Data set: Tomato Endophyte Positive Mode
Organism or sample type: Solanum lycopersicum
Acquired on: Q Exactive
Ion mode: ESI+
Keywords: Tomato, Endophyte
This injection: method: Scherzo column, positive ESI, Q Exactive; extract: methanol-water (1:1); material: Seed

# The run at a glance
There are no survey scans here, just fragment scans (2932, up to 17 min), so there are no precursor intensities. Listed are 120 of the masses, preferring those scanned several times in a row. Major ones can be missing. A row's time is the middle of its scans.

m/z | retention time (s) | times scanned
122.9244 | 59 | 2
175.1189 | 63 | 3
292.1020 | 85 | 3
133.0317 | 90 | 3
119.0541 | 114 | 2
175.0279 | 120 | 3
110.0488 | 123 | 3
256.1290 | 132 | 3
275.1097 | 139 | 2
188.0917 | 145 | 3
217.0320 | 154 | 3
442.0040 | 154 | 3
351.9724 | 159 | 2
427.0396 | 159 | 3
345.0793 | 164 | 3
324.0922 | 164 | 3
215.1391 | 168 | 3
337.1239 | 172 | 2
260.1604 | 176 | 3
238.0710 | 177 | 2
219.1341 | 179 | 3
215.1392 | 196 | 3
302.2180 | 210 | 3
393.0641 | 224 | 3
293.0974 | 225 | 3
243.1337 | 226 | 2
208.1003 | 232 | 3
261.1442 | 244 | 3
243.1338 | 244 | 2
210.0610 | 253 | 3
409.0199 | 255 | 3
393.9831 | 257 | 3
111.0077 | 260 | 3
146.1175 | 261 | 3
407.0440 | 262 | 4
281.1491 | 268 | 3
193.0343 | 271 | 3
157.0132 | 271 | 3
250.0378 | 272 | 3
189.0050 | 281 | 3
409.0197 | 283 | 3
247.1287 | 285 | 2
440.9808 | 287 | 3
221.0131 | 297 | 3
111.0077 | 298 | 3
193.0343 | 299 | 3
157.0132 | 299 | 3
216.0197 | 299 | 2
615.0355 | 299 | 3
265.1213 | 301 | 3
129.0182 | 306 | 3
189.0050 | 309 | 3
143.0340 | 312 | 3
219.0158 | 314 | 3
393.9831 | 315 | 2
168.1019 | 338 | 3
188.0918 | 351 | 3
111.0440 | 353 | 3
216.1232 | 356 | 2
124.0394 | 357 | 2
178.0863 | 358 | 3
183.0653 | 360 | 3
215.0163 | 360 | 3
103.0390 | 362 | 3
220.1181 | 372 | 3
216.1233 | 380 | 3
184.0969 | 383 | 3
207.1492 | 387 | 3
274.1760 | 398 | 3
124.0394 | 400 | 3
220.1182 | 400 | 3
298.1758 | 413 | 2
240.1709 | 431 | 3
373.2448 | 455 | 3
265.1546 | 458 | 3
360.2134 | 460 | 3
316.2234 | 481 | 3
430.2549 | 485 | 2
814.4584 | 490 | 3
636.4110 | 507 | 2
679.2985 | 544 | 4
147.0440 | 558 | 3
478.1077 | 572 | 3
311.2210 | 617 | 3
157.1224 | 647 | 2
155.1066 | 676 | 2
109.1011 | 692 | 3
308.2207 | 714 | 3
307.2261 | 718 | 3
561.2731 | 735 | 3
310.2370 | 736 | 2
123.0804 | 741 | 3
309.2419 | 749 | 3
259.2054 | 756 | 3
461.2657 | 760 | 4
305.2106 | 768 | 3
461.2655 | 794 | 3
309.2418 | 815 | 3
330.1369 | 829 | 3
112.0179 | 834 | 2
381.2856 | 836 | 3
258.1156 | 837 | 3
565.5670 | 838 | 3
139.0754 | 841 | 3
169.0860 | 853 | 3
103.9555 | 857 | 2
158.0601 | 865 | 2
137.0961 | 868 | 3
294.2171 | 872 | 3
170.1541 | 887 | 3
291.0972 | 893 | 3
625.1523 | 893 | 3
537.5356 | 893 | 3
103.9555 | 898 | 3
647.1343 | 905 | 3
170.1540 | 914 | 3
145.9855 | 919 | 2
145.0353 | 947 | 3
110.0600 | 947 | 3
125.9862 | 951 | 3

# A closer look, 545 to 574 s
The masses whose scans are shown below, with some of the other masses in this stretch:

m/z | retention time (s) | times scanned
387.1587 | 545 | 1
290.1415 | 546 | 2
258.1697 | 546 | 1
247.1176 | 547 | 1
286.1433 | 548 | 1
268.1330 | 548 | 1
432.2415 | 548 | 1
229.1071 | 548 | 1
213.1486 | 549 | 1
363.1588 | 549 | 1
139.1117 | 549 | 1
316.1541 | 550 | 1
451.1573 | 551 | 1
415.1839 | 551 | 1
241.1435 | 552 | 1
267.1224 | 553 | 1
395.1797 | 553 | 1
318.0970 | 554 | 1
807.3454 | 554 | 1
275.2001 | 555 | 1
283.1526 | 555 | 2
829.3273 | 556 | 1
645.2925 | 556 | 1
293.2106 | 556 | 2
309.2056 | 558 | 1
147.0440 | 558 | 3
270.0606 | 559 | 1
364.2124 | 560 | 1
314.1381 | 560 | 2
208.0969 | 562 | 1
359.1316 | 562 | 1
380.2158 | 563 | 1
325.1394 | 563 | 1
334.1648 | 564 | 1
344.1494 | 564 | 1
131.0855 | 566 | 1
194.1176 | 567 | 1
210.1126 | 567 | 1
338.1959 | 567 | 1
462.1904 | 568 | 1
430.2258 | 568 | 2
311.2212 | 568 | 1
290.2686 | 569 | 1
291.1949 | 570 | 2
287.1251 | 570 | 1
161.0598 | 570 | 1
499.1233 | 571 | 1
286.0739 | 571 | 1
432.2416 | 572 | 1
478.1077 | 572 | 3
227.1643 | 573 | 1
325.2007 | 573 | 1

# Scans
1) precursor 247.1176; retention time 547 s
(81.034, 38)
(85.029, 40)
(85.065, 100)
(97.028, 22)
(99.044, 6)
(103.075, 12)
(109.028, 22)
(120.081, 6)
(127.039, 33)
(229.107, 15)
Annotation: Ion formula C11H19O6+; adduct and structure open. (p = 1.00).
Peak formulas, by exact mass:
  229.107 C11H17O5+ (H2O lost)
  127.039 C6H7O3+
  109.028 C6H5O2+
  103.075 C5H11O2+
  99.044 C5H7O2+
  97.028 C5H5O2+
  85.065 C5H9O+
  85.029 C4H5O2+
  81.034 C5H5O+

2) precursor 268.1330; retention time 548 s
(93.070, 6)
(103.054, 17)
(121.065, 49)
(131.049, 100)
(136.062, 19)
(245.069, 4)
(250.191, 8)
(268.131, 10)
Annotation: Ion formula C17H18NO2+; adduct and structure open. (p = 1.00).
Peak formulas, by exact mass:
  268.131 precursor
  131.049 C9H7O+
  121.065 C8H9O+
  103.054 C8H7+
  93.070 C7H9+

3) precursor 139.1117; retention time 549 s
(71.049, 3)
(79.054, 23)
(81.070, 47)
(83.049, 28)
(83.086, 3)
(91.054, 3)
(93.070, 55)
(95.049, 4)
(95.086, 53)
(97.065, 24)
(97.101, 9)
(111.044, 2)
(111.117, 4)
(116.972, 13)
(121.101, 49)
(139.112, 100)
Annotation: Ion formula C9H15O+; adduct and structure open. (p = 1.00).
Peak formulas, by exact mass:
  139.112 precursor
  121.101 C9H13+ (H2O lost)
  111.117 C8H15+ (CO lost)
  97.101 C7H13+ (C2H2O lost)
  97.065 C6H9O+ (C3H6 lost)
  95.086 C7H11+ (C2H4O lost)
  95.049 C6H7O+ (C3H8 lost)
  93.070 C7H9+ (C2H6O lost)
  91.054 C7H7+
  83.086 C6H11+ (C3H4O lost)
  83.049 C5H7O+ (C4H8 lost)
  81.070 C6H9+ (C3H6O lost)
  79.054 C6H7+ (C3H8O lost)
  71.049 C4H7O+ (C5H8 lost)

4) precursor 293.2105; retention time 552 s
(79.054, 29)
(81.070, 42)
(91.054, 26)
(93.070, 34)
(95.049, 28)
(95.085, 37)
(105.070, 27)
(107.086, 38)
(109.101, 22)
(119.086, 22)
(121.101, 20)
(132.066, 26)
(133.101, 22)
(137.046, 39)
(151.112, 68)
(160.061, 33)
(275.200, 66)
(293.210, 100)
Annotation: Ion formula C18H29O3+; adduct and structure open. (p = 1.00).
Peak formulas, by exact mass:
  293.210 precursor
  275.200 C18H27O2+ (H2O lost)
  151.112 C10H15O+
  133.101 C10H13+
  121.101 C9H13+
  119.086 C9H11+
  109.101 C8H13+
  107.086 C8H11+
  105.070 C8H9+
  95.085 C7H11+
  95.049 C6H7O+
  93.070 C7H9+
  91.054 C7H7+
  81.070 C6H9+
  79.054 C6H7+

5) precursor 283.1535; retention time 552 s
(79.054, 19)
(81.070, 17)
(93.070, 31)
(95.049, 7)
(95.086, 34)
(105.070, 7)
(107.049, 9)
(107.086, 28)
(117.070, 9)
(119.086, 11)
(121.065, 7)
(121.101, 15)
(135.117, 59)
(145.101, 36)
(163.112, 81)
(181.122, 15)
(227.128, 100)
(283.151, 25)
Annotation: Ion C15H23O5+, likely [M+H]+ of C15H22O5; structure open. (p = 0.81).
Peak formulas, by exact mass:
  283.151 precursor
  227.128 C12H19O4+ (C3H4O lost)
  181.122 C11H17O2+
  163.112 C11H15O+
  145.101 C11H13+
  135.117 C10H15+
  121.101 C9H13+
  121.065 C8H9O+
  119.086 C9H11+
  117.070 C9H9+
  107.086 C8H11+
  107.049 C7H7O+
  105.070 C8H9+
  95.086 C7H11+
  95.049 C6H7O+
  93.070 C7H9+
  81.070 C6H9+
  79.054 C6H7+

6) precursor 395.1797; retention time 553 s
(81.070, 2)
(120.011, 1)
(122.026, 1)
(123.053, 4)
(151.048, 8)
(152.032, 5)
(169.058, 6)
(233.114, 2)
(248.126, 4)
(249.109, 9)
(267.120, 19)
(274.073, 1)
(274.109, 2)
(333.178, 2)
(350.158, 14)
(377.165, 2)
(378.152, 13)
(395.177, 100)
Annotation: Ion C17H28N2NaO7+, likely [M+Na]+ of C17H28N2O7; structure open. (p = 0.78).
Peak formulas, by exact mass:
  395.177 precursor
  378.152 C17H25NNaO7+ (NH3 lost)
  350.158 C16H25NNaO6+ (CH3NO lost)
  333.178 C16H26N2NaO4+ (CH2O3 lost)
  267.120 C12H20NaO5+
  249.109 C12H18NaO4+
  248.126 C12H19NNaO3+
  233.114 C9H17N2O5+
  169.058 C5H10N2NaO3+
  152.032 C5H7NNaO3+
  151.048 C5H8N2NaO2+
  123.053 C4H8N2NaO+
  81.070 C6H9+

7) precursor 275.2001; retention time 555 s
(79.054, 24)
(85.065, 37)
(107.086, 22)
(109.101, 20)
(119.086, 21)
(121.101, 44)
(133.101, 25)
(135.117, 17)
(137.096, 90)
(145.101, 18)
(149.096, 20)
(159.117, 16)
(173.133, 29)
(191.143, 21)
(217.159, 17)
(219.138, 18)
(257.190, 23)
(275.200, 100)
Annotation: Ion formula C18H27O2+; adduct and structure open. (p = 1.00).
Peak formulas, by exact mass:
  275.200 precursor
  257.190 C18H25O+ (H2O lost)
  219.138 C14H19O2+ (C4H8 lost)
  217.159 C15H21O+ (C3H6O lost)
  191.143 C13H19O+ (C5H8O lost)
  173.133 C13H17+
  159.117 C12H15+
  149.096 C10H13O+
  145.101 C11H13+
  137.096 C9H13O+
  135.117 C10H15+
  133.101 C10H13+
  121.101 C9H13+
  119.086 C9H11+
  109.101 C8H13+
  107.086 C8H11+
  85.065 C5H9O+
  79.054 C6H7+

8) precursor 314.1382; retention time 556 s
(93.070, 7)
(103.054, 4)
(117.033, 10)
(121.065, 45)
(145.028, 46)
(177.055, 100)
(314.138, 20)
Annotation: feruloyltyramine, C18H19NO4, [M+H]+, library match (level 2). SMILES COc1cc(C=CC(=O)NCCc2ccc(O)cc2)ccc1O.
Peak formulas, by exact mass:
  314.138 precursor
  177.055 C10H9O3+ feruloyl acylium
  145.028 C9H5O2+
  121.065 C8H9O+
  117.033 C8H5O+
  103.054 C8H7+
  93.070 C7H9+

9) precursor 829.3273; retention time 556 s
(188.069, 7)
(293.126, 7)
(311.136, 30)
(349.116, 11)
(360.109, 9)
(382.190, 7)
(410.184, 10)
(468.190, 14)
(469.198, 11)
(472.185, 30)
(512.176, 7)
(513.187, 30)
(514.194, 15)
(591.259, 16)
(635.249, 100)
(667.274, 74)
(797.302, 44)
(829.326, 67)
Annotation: Tentatively C=CC1=C(C)C(Cc2[nH]c(C3c4[nH]c(Cc5[nH]c(C=O)c(C)c5CCOC5OC(CO)C(O)C(O)C5O)c(C)c4C(=O)C3C(=O)OC)c(CCC(=O)O)c2C)NC1=O or a related isomer (C41H50N4O13, [M+Na]+). (p = 0.52). Likely class: Tetrapyrroles and derivatives.
Structure candidates for C41H50N4O13 [M+Na]+, most likely first:
  C=CC1=C(C)C(Cc2[nH]c(C3c4[nH]c(Cc5[nH]c(C=O)c(C)c5CCOC5OC(CO)C(O)C(O)C5O)c(C)c4C(=O)C3C(=O)OC)c(CCC(=O)O)c2C)NC1=O: 0.41
  C=CC1=C(C)C(Cc2[nH]c(C3c4[nH]c(Cc5[nH]c(C=O)c(C)c5CCO)c(C)c4C(=O)C3C(=O)OC)c(CCC(=O)OC3OC(CO)C(O)C(O)C3O)c2C)NC1=O (in silico): 0.03
  not listed: 0.56
Peak formulas, by exact mass:
  829.326 precursor
  797.302 C40H46N4NaO12+ (CH4O lost)
  667.274 C35H40N4NaO8+
  410.184 C24H25N3NaO2+
  360.109 C18H18NO7+
  349.116 C18H18N2NaO4+
  293.126 C16H18N2NaO2+
  188.069 C9H11NNaO2+

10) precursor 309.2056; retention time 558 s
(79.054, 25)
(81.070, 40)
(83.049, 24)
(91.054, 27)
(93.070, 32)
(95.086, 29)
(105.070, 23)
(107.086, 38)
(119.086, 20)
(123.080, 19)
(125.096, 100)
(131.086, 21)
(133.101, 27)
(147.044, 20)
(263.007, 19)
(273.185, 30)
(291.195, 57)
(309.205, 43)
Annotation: Ion formula C18H29O4+; adduct and structure open. (p = 1.00).
Peak formulas, by exact mass:
  309.205 precursor
  291.195 C18H27O3+ (H2O lost)
  273.185 C18H25O2+ (2 H2O lost)
  147.044 C9H7O2+
  133.101 C10H13+
  131.086 C10H11+
  125.096 C8H13O+
  123.080 C8H11O+
  119.086 C9H11+
  107.086 C8H11+
  105.070 C8H9+
  95.086 C7H11+
  93.070 C7H9+
  91.054 C7H7+
  83.049 C5H7O+
  81.070 C6H9+
  79.054 C6H7+

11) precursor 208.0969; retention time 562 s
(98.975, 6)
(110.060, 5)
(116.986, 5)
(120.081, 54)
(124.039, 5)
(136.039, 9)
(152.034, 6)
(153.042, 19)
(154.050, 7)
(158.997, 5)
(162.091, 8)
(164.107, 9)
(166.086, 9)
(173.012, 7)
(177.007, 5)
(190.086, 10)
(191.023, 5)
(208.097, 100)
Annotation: Ion formula C11H14NO3+; adduct and structure open. (p = 1.00).
Peak formulas, by exact mass:
  208.097 precursor
  190.086 C11H12NO2+ (H2O lost)
  166.086 C9H12NO2+ (C2H2O lost)
  164.107 C10H14NO+ (CO2 lost)
  162.091 C10H12NO+ (CH2O2 lost)
  154.050 C7H8NO3+ (C4H6 lost)
  153.042 C7H7NO3+•
  152.034 C7H6NO3+ (C4H8 lost)
  136.039 C7H6NO2+ (C4H8O lost)
  124.039 C6H6NO2+ (C5H8O lost)
  120.081 C8H10N+ (C3H4O3 lost)
  110.060 C6H8NO+ (C5H6O2 lost)

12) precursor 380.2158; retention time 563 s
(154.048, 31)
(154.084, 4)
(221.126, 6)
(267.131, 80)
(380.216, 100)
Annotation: Ion C17H31N3NaO5+, likely [M+Na]+ of C17H31N3O5; structure open. (p = 0.82).
Peak formulas, by exact mass:
  380.216 precursor
  267.131 C11H20N2NaO4+
  221.126 C10H18N2NaO2+
  154.084 C6H13NNaO2+
  154.048 C5H9NNaO3+

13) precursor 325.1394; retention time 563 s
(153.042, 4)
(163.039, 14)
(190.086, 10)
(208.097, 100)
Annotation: Ion formula probably C15H21N2O6+. (p = 0.53).
Peak formulas, by exact mass:
  208.097 C11H14NO3+
  190.086 C11H12NO2+
  163.039 C9H7O3+

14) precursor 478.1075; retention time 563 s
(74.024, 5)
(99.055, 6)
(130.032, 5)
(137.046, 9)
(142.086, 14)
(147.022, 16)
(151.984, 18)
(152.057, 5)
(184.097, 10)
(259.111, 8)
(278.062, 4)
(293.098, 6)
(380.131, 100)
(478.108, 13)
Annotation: Precursor loses H3PO4 to 380.131. By mass alone: 142.086 C7H12NO2+, 137.046 C5H5N4O+, 99.055 C4H7N2O+. Formula: undetermined. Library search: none.

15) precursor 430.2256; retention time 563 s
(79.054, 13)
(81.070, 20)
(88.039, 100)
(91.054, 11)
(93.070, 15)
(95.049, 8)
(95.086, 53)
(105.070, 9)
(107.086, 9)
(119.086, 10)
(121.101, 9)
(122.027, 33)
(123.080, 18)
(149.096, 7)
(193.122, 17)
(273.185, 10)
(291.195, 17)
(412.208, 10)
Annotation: Ion C21H36NO6S+, likely [M+H]+ of C21H35NO6S; structure open. (p = 0.84).
Peak formulas, by exact mass:
  291.195 C18H27O3+
  273.185 C18H25O2+
  193.122 C12H17O2+
  149.096 C10H13O+
  123.080 C8H11O+
  122.027 C3H8NO2S+
  121.101 C9H13+
  119.086 C9H11+
  107.086 C8H11+
  105.070 C8H9+
  95.086 C7H11+
  95.049 C6H7O+
  93.070 C7H9+
  91.054 C7H7+
  88.039 C3H6NO2+
  81.070 C6H9+
  79.054 C6H7+

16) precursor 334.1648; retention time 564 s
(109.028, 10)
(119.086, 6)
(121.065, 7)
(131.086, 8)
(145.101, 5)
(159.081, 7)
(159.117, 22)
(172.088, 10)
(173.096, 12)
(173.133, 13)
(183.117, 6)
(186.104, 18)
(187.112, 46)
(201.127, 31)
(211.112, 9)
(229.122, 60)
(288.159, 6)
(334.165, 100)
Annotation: Ion formula C18H24NO5+; adduct and structure open. (p = 1.00).
Peak formulas, by exact mass:
  334.165 precursor
  288.159 C17H22NO3+ (CH2O2 lost)
  229.122 C15H17O2+
  211.112 C15H15O+
  201.127 C14H17O+
  187.112 C13H15O+
  186.104 C13H14O+•
  183.117 C14H15+
  173.133 C13H17+
  173.096 C12H13O+
  172.088 C12H12O+•
  159.117 C12H15+
  159.081 C11H11O+
  145.101 C11H13+
  131.086 C10H11+
  121.065 C8H9O+
  119.086 C9H11+
  109.028 C6H5O2+

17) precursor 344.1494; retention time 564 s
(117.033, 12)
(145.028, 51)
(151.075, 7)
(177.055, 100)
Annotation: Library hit: n-feruloyl-3-methoxytyramine; C19H21NO5; [M+H]+; COc1cc(CCN=C(O)C=Cc2ccc(O)c(OC)c2)ccc1O.
Peak formulas, by exact mass:
  177.055 C10H9O3+
  151.075 C9H11O2+
  145.028 C9H5O2+
  117.033 C8H5O+

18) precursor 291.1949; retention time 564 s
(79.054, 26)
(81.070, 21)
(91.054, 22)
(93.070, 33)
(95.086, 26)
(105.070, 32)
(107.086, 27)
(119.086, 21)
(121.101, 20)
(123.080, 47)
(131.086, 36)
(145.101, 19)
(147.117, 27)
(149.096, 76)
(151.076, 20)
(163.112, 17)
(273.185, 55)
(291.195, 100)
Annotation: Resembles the [M+H-H2O]+ spectrum of FA 18:4+1O (CCC=CCC1C(=O)C=CC1CCCCCCCC(=O)O, m/z 275.2006); the precursor differs by +O. (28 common, 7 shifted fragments) Ion formula C18H27O3+. Probably an extra oxygen (hydroxylated or oxidized form); the site is not known. The link is tentative.
Peak formulas, by exact mass:
  291.195 precursor
  273.185 C18H25O2+ (H2O lost)
  163.112 C11H15O+
  151.076 C9H11O2+
  149.096 C10H13O+
  147.117 C11H15+
  145.101 C11H13+
  131.086 C10H11+
  123.080 C8H11O+
  121.101 C9H13+
  119.086 C9H11+
  107.086 C8H11+
  105.070 C8H9+
  95.086 C7H11+
  93.070 C7H9+
  91.054 C7H7+
  81.070 C6H9+
  79.054 C6H7+

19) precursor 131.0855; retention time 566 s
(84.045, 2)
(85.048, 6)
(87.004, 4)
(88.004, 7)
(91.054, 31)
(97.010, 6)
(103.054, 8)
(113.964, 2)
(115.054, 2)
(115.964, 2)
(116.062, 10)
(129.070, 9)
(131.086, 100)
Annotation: Ion C10H11+, likely [M+H-H2O]+ of C10H12O; structure open. This scan alone may not settle the call. (p = 0.72).
Structure candidates, most likely first:
  Dialin, C1=Cc2ccccc2CC1 as [M+H]+: 0.06
  1,2,3,4-tetrahydronaphthalen-1-ol, OC1CCCc2ccccc21 as [M+H-H2O]+: 0.05
  not listed: 0.89
Peak formulas, by exact mass:
  131.086 precursor
  116.062 C9H8+•
  115.054 C9H7+ (CH4 lost)
  103.054 C8H7+ (C2H4 lost)
  91.054 C7H7+ (C3H4 lost)

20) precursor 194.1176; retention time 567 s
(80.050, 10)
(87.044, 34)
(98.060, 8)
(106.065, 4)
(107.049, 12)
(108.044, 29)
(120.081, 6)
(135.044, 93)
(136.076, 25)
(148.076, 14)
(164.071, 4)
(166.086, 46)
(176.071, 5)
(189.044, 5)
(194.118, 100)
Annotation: Ion C11H16NO2+, likely [M+H]+ of C11H15NO2; structure open. (p = 0.85).
Structure candidates, most likely first:
  isoproterenol, CC(C)NCC(O)c1ccc(O)c(O)c1 as [M+H-H2O]+: 0.05
  2-phenyl-2-(propylamino)acetic acid, CCCNC(C(=O)O)c1ccccc1 as [M+H]+: 0.05
  2-phenyl-2-(propan-2-ylamino)acetic acid, CC(C)NC(C(=O)O)c1ccccc1 as [M+H]+: 0.03
  not listed: 0.87
Peak formulas, by exact mass:
  194.118 precursor
  166.086 C9H12NO2+ (C2H4 lost)
  164.071 C9H10NO2+ (C2H6 lost)
  148.076 C9H10NO+ (C2H6O lost)
  136.076 C8H10NO+ (C3H6O lost)
  135.044 C8H7O2+ (C3H9N lost)
  120.081 C8H10N+ (C3H6O2 lost)
  108.044 C6H6NO+ (C5H10O lost)
  107.049 C7H7O+ (C4H9NO lost)
  106.065 C7H8N+ (C4H8O2 lost)
  98.060 C5H8NO+ (C6H8O lost)
  87.044 C4H7O2+
  80.050 C5H6N+

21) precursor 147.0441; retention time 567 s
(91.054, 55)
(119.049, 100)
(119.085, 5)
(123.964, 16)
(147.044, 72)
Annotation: Ion formula C9H7O2+; adduct and structure open. (p = 1.00).
Peak formulas, by exact mass:
  147.044 precursor
  119.049 C8H7O+ (CO lost)
  91.054 C7H7+ (C2O2 lost)

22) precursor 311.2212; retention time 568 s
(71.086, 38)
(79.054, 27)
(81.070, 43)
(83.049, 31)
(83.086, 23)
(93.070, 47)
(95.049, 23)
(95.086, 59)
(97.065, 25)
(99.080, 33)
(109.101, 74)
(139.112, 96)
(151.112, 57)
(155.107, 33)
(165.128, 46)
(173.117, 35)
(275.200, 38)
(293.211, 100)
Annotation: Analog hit: FA 18:3;O | [M+H]+ | delta +15.9949 | +O. (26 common, 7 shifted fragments) So [M+H]+ of C18H30O4. Treat the relationship as a lead only.
Peak formulas, by exact mass:
  293.211 C18H29O3+ (H2O lost)
  165.128 C11H17O+
  151.112 C10H15O+
  139.112 C9H15O+
  109.101 C8H13+
  99.080 C6H11O+
  97.065 C6H9O+
  95.086 C7H11+
  95.049 C6H7O+
  93.070 C7H9+
  83.086 C6H11+
  83.049 C5H7O+
  81.070 C6H9+
  79.054 C6H7+
  71.086 C5H11+

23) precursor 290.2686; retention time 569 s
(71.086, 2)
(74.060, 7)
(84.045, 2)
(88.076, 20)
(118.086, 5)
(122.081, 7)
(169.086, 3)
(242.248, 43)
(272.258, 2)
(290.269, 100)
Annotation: Ion formula probably C16H36NO3+. (p = 0.50).
Structure candidates for C16H36NO3 [M]+, most likely first:
  dodecyl-hydroxy-bis(2-hydroxyethyl)azanium, CCCCCCCCCCCC[N+](O)(CCO)CCO: 0.43
  not listed: 0.57
Peak formulas, by exact mass:
  290.269 precursor
  272.258 C16H34NO2+ (H2O lost)
  242.248 C15H32NO+ (CH4O2 lost)
  122.081 C4H12NO3+
  118.086 C5H12NO2+
  88.076 C4H10NO+
  84.045 C4H6NO+
  74.060 C3H8NO+
  71.086 C5H11+

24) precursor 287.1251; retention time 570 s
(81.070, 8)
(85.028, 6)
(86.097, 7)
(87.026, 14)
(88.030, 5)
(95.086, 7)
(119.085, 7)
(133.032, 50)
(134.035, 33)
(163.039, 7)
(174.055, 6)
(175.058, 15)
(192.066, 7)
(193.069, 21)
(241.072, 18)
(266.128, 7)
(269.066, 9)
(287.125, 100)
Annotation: By mass alone: 119.085 C9H11+, 95.086 C7H11+, 86.097 C5H12N+, 85.028 C4H5O2+, 81.070 C6H9+. Formula: undetermined. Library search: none.

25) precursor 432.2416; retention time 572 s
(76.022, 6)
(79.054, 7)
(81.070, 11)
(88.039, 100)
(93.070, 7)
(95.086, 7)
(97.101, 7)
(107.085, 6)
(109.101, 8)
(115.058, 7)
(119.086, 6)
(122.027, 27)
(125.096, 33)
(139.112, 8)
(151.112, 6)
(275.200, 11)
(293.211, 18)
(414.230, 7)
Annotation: Ion formula probably C21H38NO6S+. (p = 0.74).
Peak formulas, by exact mass:
  414.230 C21H36NO5S+ (H2O lost)
  293.211 C18H29O3+
  275.200 C18H27O2+
  151.112 C10H15O+
  139.112 C9H15O+
  125.096 C8H13O+
  122.027 C3H8NO2S+
  119.086 C9H11+
  115.058 C6H11S+
  109.101 C8H13+
  107.085 C8H11+
  97.101 C7H13+
  95.086 C7H11+
  93.070 C7H9+
  88.039 C3H6NO2+
  81.070 C6H9+
  79.054 C6H7+
  76.022 C2H6NS+

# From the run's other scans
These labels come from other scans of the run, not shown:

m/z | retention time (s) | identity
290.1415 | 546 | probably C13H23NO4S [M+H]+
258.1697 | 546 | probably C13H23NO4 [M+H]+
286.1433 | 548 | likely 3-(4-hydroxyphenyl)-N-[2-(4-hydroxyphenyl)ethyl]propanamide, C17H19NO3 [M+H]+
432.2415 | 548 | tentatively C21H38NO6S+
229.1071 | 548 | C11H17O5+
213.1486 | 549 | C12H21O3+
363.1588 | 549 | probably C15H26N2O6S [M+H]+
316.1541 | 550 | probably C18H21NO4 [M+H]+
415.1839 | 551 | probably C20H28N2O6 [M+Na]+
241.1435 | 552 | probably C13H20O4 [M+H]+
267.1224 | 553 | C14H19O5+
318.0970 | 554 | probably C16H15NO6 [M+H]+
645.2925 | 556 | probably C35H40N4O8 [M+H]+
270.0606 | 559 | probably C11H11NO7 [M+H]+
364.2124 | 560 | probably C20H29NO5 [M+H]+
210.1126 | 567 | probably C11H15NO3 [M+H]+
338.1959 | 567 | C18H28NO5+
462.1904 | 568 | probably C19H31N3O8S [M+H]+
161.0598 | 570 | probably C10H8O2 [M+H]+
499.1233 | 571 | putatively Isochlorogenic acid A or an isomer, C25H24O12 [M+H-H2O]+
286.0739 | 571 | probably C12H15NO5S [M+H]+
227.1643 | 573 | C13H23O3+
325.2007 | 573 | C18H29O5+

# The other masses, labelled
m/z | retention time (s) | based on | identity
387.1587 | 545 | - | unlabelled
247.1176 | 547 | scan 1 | C11H19O6+
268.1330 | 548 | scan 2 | C17H18NO2+
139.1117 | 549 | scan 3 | C9H15O+
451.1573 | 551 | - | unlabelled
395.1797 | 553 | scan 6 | probably C17H28N2O7 [M+Na]+
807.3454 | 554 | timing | probably [M+H]+ of the molecule that gives 829.3273 (C41H50N4O13)
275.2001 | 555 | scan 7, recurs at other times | C18H27O2+ (perhaps background, or a peak's tail)
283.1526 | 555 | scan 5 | probably C15H22O5 [M+H]+
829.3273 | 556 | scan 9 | tentatively C=CC1=C(C)C(Cc2[nH]c(C3c4[nH]c(Cc5[nH]c(C=O)c(C)c5CCOC5OC(CO)C(O)C(O)C5O)c(C)c4C(=O)C3C(=O)OC)c(CCC(=O)O)c2C)NC1=O or an isomer, C41H50N4O13 [M+Na]+
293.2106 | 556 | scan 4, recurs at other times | C18H29O3+ (perhaps background, or a peak's tail)
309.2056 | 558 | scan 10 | C18H29O4+
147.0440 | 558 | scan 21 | C9H7O2+
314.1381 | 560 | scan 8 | putatively feruloyltyramine, C18H19NO4 [M+H]+
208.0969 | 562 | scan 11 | C11H14NO3+
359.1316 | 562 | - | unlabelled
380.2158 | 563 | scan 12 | probably C17H31N3O5 [M+Na]+
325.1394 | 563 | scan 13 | tentatively C15H21N2O6+
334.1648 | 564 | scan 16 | C18H24NO5+
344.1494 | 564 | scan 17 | putatively n-feruloyl-3-methoxytyramine, C19H21NO5 [M+H]+
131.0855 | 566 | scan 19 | probably C10H12O [M+H-H2O]+
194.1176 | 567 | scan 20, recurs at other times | probably C11H15NO2 [M+H]+ (perhaps background, or a peak's tail)
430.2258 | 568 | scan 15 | probably C21H35NO6S [M+H]+
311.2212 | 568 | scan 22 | probably C18H30O4 [M+H]+
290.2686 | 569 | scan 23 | tentatively C16H36NO3+
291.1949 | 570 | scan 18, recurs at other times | C18H27O3+ (perhaps background, or a peak's tail)
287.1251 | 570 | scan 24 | unlabelled
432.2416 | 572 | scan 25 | tentatively C21H38NO6S+
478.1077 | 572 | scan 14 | unlabelled

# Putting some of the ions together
- At 556 s, 2 masses probably come from one molecule, tentatively C=CC1=C(C)C(Cc2[nH]c(C3c4[nH]c(Cc5[nH]c(C=O)c(C)c5CCOC5OC(CO)C(O)C(O)C5O)c(C)c4C(=O)C3C(=O)OC)c(CCC(=O)O)c2C)NC1=O or an isomer (C41H50N4O13): 829.3273 [M+Na]+ and 807.3454 [M+H]+.